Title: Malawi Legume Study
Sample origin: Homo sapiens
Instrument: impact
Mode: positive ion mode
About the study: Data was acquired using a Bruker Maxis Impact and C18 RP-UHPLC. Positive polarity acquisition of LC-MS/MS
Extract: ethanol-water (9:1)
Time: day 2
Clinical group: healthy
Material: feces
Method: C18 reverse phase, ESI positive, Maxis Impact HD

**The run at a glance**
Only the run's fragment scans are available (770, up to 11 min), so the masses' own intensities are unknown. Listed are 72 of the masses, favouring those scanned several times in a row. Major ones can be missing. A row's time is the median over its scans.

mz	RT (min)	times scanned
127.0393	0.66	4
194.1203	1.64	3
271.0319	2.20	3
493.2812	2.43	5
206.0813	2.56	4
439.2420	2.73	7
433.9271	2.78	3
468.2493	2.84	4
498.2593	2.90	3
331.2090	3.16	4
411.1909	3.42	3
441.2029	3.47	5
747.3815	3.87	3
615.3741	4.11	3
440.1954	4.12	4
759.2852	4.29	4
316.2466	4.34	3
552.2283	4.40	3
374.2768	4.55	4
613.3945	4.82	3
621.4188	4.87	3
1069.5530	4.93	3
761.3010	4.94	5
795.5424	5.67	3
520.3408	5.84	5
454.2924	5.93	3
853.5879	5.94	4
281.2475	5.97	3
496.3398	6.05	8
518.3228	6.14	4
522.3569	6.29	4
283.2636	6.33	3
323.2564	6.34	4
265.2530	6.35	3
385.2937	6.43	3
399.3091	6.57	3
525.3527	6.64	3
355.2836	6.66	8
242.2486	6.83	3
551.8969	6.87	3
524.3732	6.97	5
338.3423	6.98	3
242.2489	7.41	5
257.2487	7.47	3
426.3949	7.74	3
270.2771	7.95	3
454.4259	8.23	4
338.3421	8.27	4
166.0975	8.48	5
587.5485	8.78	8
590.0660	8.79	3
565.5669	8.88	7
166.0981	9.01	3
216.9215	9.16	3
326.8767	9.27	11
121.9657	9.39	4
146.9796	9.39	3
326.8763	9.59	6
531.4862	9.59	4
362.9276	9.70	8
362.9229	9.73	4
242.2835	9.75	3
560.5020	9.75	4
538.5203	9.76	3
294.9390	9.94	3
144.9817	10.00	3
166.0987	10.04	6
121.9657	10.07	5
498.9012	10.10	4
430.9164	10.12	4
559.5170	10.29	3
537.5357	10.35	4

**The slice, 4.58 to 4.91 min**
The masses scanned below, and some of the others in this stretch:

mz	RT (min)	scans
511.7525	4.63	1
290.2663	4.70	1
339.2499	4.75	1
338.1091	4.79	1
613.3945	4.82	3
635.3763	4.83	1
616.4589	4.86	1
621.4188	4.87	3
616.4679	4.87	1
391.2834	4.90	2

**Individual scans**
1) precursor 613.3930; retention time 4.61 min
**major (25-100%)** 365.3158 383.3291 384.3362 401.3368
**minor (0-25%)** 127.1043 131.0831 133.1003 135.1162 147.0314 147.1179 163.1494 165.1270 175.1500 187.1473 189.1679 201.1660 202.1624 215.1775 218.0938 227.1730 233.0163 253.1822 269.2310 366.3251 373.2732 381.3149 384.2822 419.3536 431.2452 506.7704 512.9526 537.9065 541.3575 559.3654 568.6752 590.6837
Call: C33H57O10+; most likely C33H56O10 as [M+H]+. No structure assigned. Class: Steroids and steroid derivatives.
Fragment ions: m/z 133.1003 C10H13+ | m/z 135.1162 C10H15+ | m/z 147.1179 C11H15+ | m/z 163.1494 C12H19+ | m/z 165.1270 C11H17O+ | m/z 187.1473 C14H19+ | m/z 373.2732 C24H37O3+ | m/z 383.3291 C27H43O+ | m/z 419.3536 C27H47O3+ loss of C6H10O7 | m/z 559.3654 C33H51O7+ loss of 3 H2O
Chance of each structure for C33H56O10 [M+H]+: cholestane-3,7,12,25-tetrol-3-glucuronide, CC(CCCC(C)(C)O)C1CCC2C3C(O)CC4CC(OC5OC(C(=O)O)C(O)C(O)C5O)CCC4(C)C3CC(O)C12C: 22% | something else: 78%

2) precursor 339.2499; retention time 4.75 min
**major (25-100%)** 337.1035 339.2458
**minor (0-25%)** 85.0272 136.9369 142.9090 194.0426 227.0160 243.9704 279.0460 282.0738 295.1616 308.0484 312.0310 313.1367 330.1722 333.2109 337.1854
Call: Tentative composition C18H36NaO4+. A better scan would help confirm this. Much of the strong signal is not assigned to this ion.

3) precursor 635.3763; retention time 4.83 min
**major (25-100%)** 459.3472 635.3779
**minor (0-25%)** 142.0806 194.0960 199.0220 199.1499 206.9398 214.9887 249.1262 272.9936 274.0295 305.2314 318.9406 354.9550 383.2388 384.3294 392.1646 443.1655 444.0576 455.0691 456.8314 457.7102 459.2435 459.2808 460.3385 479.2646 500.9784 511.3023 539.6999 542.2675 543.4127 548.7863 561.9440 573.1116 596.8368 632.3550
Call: This mass peaks at the same time as that of scan 1, and the two masses fit one molecule, C33H56O10, as [M+H]+ there and [M+Na]+ here. The ion is then C33H56NaO10+.

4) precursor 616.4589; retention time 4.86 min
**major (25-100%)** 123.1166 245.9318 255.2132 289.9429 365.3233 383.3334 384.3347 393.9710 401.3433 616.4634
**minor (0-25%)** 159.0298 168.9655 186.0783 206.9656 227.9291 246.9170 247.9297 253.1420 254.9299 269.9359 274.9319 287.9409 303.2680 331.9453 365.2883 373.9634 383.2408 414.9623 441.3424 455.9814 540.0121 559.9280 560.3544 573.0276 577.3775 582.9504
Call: Tentative composition C30H66NO11+. A better scan would help confirm this. Much of the strong signal is not assigned to this ion.

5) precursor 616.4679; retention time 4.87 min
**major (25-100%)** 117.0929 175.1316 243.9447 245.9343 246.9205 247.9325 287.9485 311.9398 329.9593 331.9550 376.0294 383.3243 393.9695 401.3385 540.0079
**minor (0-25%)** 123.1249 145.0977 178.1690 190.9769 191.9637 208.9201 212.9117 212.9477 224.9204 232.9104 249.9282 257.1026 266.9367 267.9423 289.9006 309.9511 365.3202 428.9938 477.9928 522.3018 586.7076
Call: Tentative composition C30H66NO11+. A better scan would help confirm this. Much of the strong signal is not assigned to this ion.

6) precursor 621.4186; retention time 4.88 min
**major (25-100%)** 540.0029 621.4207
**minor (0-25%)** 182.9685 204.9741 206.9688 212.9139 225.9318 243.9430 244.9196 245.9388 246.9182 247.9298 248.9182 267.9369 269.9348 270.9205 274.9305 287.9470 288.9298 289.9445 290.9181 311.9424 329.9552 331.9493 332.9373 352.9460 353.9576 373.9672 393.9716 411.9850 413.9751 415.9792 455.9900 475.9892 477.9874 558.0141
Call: Composition C30H62NaO11+; not identified further. Another ion of the same compound would help confirm this. Much of the strong signal is not assigned to this ion.

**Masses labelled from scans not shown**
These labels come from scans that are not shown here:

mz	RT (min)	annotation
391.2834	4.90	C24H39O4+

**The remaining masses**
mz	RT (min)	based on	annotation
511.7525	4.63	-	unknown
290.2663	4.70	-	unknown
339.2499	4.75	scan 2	tentatively C18H36NaO4+ (the spectrum may be mixed)
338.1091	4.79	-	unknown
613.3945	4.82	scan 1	probably C33H56O10 [M+H]+
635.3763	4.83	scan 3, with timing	probably [M+Na]+ of the molecule that gives 613.3945 (C33H56O10)
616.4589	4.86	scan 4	tentatively C30H66NO11+ (the spectrum may be mixed)
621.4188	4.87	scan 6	probably C30H62NaO11+ (the spectrum may be mixed)
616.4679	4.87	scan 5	tentatively C30H66NO11+ (the spectrum may be mixed)

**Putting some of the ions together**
- At 4.82 min, 2 masses probably come from one molecule, C33H56O10: 613.3945 [M+H]+ and 635.3763 [M+Na]+.